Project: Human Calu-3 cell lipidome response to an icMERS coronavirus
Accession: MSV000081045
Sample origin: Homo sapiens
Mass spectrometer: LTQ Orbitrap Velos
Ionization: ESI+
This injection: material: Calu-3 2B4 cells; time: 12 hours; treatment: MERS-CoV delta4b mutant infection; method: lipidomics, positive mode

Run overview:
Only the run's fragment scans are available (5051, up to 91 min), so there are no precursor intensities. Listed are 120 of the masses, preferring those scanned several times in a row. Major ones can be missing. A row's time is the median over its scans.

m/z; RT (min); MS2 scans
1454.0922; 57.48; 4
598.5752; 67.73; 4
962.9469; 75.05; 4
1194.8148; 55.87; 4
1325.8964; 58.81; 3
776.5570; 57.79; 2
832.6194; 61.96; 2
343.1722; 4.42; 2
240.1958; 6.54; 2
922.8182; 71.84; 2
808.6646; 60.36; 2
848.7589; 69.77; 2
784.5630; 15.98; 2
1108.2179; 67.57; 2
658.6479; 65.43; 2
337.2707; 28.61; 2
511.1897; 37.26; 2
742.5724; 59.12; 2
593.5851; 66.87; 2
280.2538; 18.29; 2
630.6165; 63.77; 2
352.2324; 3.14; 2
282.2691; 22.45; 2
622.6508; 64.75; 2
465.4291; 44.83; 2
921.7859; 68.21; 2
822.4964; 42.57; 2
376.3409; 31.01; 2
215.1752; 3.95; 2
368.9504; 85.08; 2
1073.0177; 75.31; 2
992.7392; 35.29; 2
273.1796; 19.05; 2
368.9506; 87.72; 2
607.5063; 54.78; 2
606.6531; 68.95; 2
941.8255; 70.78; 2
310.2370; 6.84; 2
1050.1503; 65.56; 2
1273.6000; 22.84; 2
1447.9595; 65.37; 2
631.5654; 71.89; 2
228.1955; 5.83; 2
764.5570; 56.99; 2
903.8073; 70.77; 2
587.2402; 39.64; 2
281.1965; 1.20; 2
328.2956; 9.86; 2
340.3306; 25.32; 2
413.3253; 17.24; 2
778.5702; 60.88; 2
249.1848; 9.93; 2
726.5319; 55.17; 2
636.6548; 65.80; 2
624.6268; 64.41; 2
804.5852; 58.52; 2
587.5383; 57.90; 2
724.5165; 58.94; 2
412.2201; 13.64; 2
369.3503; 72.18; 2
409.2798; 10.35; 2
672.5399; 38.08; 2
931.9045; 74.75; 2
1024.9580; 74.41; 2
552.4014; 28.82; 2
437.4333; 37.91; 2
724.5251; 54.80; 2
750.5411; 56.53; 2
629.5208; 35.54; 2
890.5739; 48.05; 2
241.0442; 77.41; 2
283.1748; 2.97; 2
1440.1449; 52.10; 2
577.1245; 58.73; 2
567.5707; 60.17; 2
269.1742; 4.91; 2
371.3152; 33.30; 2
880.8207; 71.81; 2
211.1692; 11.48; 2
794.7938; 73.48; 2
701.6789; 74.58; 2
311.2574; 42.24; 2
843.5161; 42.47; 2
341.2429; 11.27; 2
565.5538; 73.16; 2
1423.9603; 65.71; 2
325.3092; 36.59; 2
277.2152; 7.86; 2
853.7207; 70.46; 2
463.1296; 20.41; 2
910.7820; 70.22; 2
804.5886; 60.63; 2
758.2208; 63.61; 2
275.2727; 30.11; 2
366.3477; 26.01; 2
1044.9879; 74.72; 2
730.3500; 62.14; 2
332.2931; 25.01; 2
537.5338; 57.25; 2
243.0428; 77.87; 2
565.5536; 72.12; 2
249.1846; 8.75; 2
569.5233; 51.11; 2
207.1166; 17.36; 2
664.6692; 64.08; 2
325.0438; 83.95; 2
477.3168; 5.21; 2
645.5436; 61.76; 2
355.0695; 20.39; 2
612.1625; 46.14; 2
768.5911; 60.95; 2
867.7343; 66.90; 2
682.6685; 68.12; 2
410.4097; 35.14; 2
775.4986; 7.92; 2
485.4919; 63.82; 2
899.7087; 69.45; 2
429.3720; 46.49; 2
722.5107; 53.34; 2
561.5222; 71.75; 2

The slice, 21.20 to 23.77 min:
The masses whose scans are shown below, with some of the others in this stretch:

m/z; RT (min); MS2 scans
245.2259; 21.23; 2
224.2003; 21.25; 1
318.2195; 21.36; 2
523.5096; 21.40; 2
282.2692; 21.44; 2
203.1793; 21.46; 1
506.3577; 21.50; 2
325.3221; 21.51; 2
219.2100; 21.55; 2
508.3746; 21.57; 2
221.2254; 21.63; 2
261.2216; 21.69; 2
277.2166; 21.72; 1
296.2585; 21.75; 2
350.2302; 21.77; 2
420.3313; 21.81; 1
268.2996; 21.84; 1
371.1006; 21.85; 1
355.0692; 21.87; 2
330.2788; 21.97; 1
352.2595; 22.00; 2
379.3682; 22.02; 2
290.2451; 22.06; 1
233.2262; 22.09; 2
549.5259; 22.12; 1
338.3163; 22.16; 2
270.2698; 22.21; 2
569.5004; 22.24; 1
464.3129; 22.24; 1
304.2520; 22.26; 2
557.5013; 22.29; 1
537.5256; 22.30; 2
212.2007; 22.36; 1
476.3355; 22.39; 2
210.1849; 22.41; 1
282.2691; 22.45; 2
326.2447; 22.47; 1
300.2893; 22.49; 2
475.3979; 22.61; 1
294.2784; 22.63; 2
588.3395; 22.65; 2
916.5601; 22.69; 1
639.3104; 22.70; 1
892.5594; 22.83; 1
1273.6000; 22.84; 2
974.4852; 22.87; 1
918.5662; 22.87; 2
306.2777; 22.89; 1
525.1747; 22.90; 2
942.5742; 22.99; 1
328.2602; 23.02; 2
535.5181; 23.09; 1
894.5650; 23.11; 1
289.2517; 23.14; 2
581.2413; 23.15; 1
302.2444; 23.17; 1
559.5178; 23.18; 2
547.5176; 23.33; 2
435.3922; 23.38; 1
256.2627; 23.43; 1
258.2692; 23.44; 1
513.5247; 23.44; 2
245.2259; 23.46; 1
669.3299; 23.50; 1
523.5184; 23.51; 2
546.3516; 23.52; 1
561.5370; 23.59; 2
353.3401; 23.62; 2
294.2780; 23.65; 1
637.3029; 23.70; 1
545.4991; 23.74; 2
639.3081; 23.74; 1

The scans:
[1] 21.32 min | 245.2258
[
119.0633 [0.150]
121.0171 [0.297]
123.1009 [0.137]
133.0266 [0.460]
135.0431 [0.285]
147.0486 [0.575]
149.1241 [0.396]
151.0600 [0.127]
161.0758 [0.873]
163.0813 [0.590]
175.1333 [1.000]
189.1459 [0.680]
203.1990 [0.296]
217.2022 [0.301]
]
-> Tentative composition C18H29+. May be an in-source fragment. Some main peaks are unassigned, so the spectrum may be mixed.

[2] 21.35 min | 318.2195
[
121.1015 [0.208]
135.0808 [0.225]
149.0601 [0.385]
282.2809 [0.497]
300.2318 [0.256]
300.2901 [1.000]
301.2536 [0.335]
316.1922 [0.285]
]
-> Fragments with one fitting formula: 135.0808 C9H11O+, 121.1015 C9H13+.

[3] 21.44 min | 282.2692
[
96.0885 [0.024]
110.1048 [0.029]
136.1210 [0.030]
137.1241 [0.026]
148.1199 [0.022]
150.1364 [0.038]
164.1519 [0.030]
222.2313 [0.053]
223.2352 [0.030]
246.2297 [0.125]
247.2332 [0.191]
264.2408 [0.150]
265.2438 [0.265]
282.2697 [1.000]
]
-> Neutral losses: NH3 to 265.2438, H2O + NH3 to 247.2332.

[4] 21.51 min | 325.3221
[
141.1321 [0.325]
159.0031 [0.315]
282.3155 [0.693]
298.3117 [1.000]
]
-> Tentative composition C20H41N2O+. A better scan would help confirm this. Confidence 0.83.
Peak formulas, by exact mass: m/z 282.3155 C19H40N+; m/z 298.3117 C19H40NO+

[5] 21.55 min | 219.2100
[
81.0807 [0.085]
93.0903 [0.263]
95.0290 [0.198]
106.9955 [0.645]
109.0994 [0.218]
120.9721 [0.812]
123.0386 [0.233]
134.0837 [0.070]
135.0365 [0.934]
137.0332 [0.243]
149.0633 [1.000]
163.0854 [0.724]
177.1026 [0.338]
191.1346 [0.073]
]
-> Ion formula C16H27+; adduct and structure open. A better scan would help confirm this. Some main peaks are unassigned, so the spectrum may be mixed.

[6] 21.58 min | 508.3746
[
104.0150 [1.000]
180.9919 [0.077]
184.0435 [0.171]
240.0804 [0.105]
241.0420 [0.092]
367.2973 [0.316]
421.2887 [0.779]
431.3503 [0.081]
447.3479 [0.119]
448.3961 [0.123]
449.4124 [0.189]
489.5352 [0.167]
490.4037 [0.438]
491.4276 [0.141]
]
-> Tentative composition C26H55NO6P+. Some main peaks are unassigned, so the spectrum may be mixed.

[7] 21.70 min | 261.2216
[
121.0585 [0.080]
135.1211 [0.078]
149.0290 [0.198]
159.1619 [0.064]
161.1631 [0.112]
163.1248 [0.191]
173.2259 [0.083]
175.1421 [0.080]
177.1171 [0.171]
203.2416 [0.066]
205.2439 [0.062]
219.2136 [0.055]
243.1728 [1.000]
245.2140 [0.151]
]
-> Ion formula C18H29O+; adduct and structure open. A better scan would help confirm this. Some main peaks are unassigned, so the spectrum may be mixed.

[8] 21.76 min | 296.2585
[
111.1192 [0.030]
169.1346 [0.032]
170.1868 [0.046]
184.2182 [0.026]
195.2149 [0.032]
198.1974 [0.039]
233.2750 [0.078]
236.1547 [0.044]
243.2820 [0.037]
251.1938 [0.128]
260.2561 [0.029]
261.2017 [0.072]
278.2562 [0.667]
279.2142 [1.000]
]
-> Ion formula C18H34NO2+; adduct and structure open. A better scan would help confirm this. Some main peaks are unassigned, so the spectrum may be mixed.

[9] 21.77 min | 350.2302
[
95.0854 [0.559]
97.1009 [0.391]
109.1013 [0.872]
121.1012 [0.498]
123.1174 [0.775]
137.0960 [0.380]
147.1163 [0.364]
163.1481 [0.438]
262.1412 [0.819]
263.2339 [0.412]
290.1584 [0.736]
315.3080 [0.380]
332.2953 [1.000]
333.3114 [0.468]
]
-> Fragments with one fitting formula: 163.1481 C12H19+, 137.0960 C9H13O+, 123.1174 C9H15+, 121.1012 C9H13+, 109.1013 C8H13+, 97.1009 C7H13+, 95.0854 C7H11+.

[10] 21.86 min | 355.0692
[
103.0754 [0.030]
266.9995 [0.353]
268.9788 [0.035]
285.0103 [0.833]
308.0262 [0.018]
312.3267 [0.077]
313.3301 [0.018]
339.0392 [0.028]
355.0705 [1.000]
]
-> Likely siloxane background ion. Confidence 0.95.

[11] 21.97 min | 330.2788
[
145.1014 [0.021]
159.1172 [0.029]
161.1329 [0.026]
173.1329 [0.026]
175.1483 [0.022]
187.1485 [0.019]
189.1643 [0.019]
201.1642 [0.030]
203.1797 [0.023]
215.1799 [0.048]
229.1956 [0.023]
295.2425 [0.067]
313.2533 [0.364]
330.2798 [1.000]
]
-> Ion formula C22H36NO+; adduct and structure open. Confidence 0.99.
Peak formulas, by exact mass: m/z 145.1014 C11H13+; m/z 159.1172 C12H15+; m/z 161.1329 C12H17+; m/z 173.1329 C13H17+; m/z 175.1483 C13H19+; m/z 187.1485 C14H19+; m/z 189.1643 C14H21+; m/z 201.1642 C15H21+; m/z 203.1797 C15H23+; m/z 215.1799 C16H23+; m/z 229.1956 C17H25+; m/z 295.2425 C22H31+; m/z 313.2533 C22H33O+; m/z 330.2798 precursor

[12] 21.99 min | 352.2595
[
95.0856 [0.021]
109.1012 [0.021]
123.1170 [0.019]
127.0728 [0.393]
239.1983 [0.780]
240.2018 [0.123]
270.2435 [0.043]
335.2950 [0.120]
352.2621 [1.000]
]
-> Ion formula C22H35NNaO+; adduct and structure open. Another ion of the same compound would help confirm this.

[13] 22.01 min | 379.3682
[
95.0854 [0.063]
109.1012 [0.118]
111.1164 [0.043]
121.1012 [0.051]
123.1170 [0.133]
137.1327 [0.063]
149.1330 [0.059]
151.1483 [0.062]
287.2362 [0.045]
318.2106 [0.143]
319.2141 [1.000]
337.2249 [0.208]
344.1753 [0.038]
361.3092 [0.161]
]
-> Fragments with one fitting formula: 151.1483 C11H19+, 149.1330 C11H17+, 137.1327 C10H17+, 123.1170 C9H15+, 121.1012 C9H13+, 109.1012 C8H13+, 95.0854 C7H11+.

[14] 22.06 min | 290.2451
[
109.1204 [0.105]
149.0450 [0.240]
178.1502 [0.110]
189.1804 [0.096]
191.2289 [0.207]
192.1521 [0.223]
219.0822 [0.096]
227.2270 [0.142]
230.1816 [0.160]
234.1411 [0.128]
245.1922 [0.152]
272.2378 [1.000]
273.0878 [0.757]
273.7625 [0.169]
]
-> Ion formula C17H33NNaO+; adduct and structure open. Another ion of the same compound would help confirm this. Some main peaks are unassigned, so the spectrum may be mixed.

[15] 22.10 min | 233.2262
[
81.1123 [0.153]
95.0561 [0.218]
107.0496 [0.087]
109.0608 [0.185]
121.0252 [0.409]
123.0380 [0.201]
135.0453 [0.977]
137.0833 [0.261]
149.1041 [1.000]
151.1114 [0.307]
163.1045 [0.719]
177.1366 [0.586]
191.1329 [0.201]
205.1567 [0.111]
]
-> Ion formula C17H29+; adduct and structure open. A better scan would help confirm this. Some main peaks are unassigned, so the spectrum may be mixed.

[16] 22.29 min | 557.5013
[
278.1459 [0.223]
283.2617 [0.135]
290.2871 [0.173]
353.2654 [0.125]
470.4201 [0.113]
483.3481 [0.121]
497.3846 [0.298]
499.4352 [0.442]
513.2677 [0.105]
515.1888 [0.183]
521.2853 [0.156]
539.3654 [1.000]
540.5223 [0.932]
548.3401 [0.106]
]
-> Tentative composition C34H66N2NaO2+. Another ion of the same compound would help confirm this. Some main peaks are unassigned, so the spectrum may be mixed.

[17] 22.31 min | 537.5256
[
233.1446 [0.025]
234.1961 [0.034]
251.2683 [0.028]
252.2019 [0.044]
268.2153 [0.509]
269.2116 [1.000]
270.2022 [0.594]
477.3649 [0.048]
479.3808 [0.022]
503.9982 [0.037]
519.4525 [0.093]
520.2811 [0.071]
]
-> Tentative composition C34H67N2O2+. The selected precursor is its M+2 isotope peak.

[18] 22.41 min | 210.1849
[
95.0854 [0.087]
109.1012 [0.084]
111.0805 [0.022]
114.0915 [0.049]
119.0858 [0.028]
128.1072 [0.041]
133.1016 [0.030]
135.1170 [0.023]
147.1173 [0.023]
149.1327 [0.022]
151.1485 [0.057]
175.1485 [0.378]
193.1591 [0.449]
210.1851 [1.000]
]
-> A weak lead: FA 13:2 amide, C13H23NO, [M+H]+. Confidence 0.68.
Peak formulas, by exact mass: m/z 95.0854 C7H11+; m/z 109.1012 C8H13+; m/z 111.0805 C7H11O+; m/z 114.0915 C6H12NO+; m/z 128.1072 C7H14NO+; m/z 133.1016 C10H13+; m/z 135.1170 C10H15+; m/z 147.1173 C11H15+; m/z 149.1327 C11H17+; m/z 151.1485 C11H19+; m/z 175.1485 C13H19+; m/z 193.1591 C13H21O+; m/z 210.1851 precursor

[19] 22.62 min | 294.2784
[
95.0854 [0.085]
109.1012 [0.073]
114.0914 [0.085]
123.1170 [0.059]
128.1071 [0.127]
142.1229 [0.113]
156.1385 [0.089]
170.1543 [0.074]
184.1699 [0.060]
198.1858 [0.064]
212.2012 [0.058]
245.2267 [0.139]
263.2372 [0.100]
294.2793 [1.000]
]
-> Ion formula C19H36NO+; adduct and structure open. Confidence 0.98.
Peak formulas, by exact mass: m/z 95.0854 C7H11+; m/z 109.1012 C8H13+; m/z 114.0914 C6H12NO+; m/z 123.1170 C9H15+; m/z 128.1071 C7H14NO+; m/z 142.1229 C8H16NO+; m/z 156.1385 C9H18NO+; m/z 170.1543 C10H20NO+; m/z 184.1699 C11H22NO+; m/z 198.1858 C12H24NO+; m/z 212.2012 C13H26NO+; m/z 245.2267 C18H29+; m/z 263.2372 C18H31O+; m/z 294.2793 precursor

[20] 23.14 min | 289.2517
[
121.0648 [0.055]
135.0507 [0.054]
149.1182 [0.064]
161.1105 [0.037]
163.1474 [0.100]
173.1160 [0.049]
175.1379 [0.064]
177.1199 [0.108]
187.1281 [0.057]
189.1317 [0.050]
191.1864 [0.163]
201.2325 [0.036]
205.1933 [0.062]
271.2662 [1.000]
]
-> Ion formula C20H33O+; adduct and structure open. A better scan would help confirm this. Some main peaks are unassigned, so the spectrum may be mixed.

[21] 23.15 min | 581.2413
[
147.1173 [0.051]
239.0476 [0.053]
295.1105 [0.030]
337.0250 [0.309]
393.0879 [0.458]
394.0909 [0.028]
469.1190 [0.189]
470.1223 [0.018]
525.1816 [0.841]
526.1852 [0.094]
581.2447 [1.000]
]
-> Neutral losses: C4H8 to 525.1816. Fragments with one fitting formula: 147.1173 C11H15+.

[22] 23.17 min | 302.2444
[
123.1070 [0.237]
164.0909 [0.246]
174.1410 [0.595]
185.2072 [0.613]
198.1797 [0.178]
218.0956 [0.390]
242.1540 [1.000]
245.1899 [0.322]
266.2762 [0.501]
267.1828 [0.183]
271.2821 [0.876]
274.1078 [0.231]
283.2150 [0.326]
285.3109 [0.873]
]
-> Ion formula C18H33NNaO+; adduct and structure open. Another ion of the same compound would help confirm this. Some main peaks are unassigned, so the spectrum may be mixed.

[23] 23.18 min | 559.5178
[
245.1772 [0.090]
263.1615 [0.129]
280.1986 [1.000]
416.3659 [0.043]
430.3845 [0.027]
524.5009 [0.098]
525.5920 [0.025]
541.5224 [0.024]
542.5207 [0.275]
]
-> Ion formula C36H67N2O2+; adduct and structure open. A better scan would help confirm this. Some main peaks are unassigned, so the spectrum may be mixed.

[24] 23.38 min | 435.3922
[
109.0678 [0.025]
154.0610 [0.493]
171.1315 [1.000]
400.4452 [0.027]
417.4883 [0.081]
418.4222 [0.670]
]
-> Tentative composition C27H51N2O2+. A better scan would help confirm this. Some main peaks are unassigned, so the spectrum may be mixed.

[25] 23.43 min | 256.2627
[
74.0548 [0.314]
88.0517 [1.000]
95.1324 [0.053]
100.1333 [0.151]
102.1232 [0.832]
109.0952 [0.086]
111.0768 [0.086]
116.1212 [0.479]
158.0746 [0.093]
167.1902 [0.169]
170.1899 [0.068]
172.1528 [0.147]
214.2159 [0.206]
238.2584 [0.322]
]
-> Tentative composition C16H34NO+. Some main peaks are unassigned, so the spectrum may be mixed.

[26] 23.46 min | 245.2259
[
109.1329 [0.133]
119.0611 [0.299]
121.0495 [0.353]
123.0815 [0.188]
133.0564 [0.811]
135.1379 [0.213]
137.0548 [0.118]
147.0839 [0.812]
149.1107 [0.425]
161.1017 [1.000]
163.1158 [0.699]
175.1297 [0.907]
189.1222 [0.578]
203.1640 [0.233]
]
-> Ion formula C18H29+; adduct and structure open. A better scan would help confirm this. Some main peaks are unassigned, so the spectrum may be mixed.

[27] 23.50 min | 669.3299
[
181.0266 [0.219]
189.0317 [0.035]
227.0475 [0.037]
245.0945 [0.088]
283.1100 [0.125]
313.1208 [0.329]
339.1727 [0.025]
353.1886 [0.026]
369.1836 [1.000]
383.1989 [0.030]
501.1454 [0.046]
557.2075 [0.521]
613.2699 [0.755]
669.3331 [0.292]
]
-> Neutral losses: C4H8 to 613.2699. Ranked ion formulas (unconfirmed): C34H55O9P2+, score 0.18.

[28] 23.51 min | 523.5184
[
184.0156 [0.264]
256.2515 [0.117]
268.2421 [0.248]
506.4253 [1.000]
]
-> Tentative composition C33H67N2O2+. A better scan would help confirm this. Some main peaks are unassigned, so the spectrum may be mixed.

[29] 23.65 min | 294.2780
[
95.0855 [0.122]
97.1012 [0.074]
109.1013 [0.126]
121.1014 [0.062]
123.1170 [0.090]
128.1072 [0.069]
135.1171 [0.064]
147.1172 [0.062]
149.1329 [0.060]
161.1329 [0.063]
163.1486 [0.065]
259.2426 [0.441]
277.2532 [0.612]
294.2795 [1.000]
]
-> Probably FA 19:2 amide, C19H35NO, as [M+H]+. Confidence 0.76.
Peak formulas, by exact mass: m/z 95.0855 C7H11+; m/z 97.1012 C7H13+; m/z 109.1013 C8H13+; m/z 121.1014 C9H13+; m/z 123.1170 C9H15+; m/z 128.1072 C7H14NO+; m/z 135.1171 C10H15+; m/z 147.1172 C11H15+; m/z 149.1329 C11H17+; m/z 161.1329 C12H17+; m/z 163.1486 C12H19+; m/z 259.2426 C19H31+; m/z 277.2532 C19H33O+; m/z 294.2795 precursor

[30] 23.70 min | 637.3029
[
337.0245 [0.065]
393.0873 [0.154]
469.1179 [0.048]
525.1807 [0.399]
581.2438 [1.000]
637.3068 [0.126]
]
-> Neutral losses: C4H8 to 581.2438. Ranked ion formulas (unconfirmed): C27H50NaO15+, score 0.75. The first would be C27H50O15 as [M+Na]+. Under C27H50NaO15+: assigned ions: 581.2438 C23H42NaO15+, 525.1807 C19H34NaO15+, 469.1179 C15H26NaO15+, 393.0873 C11H21O15+.

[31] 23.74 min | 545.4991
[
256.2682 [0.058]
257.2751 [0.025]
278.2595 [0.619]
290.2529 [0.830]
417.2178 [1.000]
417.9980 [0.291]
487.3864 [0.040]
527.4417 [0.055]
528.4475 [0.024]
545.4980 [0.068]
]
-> Tentative composition C33H66N2NaO2+. Another ion of the same compound would help confirm this. Some main peaks are unassigned, so the spectrum may be mixed.

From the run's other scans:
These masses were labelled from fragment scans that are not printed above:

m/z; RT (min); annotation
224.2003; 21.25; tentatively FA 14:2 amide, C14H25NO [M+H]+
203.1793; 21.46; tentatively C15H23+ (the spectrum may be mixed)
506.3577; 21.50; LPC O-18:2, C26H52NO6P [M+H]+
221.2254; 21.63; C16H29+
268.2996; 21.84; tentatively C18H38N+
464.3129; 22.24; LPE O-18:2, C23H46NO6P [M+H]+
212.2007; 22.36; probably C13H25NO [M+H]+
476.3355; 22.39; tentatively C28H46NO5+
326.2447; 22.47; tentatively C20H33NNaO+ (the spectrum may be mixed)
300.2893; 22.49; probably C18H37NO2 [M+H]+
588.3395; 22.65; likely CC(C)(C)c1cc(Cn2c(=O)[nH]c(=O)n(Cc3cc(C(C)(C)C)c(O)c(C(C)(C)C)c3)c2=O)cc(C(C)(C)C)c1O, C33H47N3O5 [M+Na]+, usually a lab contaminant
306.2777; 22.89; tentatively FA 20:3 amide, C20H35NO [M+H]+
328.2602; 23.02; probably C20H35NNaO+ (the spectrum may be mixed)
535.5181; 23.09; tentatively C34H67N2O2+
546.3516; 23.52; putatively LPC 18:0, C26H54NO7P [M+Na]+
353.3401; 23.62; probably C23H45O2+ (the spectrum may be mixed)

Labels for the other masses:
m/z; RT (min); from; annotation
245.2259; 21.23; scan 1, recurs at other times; tentatively C18H29+ (the spectrum may be mixed) (perhaps background, or a peak's tail)
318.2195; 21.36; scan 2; unknown
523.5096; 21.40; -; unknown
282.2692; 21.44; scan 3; unknown
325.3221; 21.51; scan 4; tentatively C20H41N2O+
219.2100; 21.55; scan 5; probably C16H27+ (the spectrum may be mixed)
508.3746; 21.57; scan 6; tentatively C26H55NO6P+ (the spectrum may be mixed)
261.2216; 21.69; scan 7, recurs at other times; probably C18H29O+ (the spectrum may be mixed) (perhaps background, or a peak's tail)
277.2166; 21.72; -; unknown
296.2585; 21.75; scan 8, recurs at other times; probably C18H34NO2+ (the spectrum may be mixed) (perhaps background, or a peak's tail)
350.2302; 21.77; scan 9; unknown
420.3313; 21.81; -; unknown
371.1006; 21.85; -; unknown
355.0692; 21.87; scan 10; probably a siloxane background ion
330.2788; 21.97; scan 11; C22H36NO+
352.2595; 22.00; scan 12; probably C22H35NNaO+
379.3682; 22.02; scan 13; unknown
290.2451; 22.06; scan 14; probably C17H33NNaO+ (the spectrum may be mixed)
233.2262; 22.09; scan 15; probably C17H29+ (the spectrum may be mixed)
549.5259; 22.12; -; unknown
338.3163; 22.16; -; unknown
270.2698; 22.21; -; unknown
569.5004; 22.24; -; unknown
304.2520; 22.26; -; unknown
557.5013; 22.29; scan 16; tentatively C34H66N2NaO2+ (the spectrum may be mixed)
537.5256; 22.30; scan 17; perhaps an isotope peak of C34H67N2O2+
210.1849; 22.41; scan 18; tentatively FA 13:2 amide, C13H23NO [M+H]+
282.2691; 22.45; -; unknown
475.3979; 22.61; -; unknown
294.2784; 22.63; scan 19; C19H36NO+
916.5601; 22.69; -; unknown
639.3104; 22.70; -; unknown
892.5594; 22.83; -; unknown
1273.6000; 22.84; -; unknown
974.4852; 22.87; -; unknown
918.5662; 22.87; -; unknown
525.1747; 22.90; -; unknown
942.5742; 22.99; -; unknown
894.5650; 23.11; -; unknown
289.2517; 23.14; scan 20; probably C20H33O+ (the spectrum may be mixed)
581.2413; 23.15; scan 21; unknown
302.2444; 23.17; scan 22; probably C18H33NNaO+ (the spectrum may be mixed)
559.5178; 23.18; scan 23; probably C36H67N2O2+ (the spectrum may be mixed)
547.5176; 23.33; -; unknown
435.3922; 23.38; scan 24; tentatively C27H51N2O2+ (the spectrum may be mixed)
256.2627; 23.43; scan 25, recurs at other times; tentatively C16H34NO+ (the spectrum may be mixed) (perhaps background, or a peak's tail)
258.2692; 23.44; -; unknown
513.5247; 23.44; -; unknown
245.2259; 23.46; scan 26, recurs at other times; probably C18H29+ (the spectrum may be mixed) (perhaps background, or a peak's tail)
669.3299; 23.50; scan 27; unknown
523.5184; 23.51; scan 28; tentatively C33H67N2O2+ (the spectrum may be mixed)
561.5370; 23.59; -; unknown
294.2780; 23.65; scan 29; likely FA 19:2 amide, C19H35NO [M+H]+
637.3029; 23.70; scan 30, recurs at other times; unknown (perhaps background, or a peak's tail)
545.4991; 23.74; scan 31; tentatively C33H66N2NaO2+ (the spectrum may be mixed)
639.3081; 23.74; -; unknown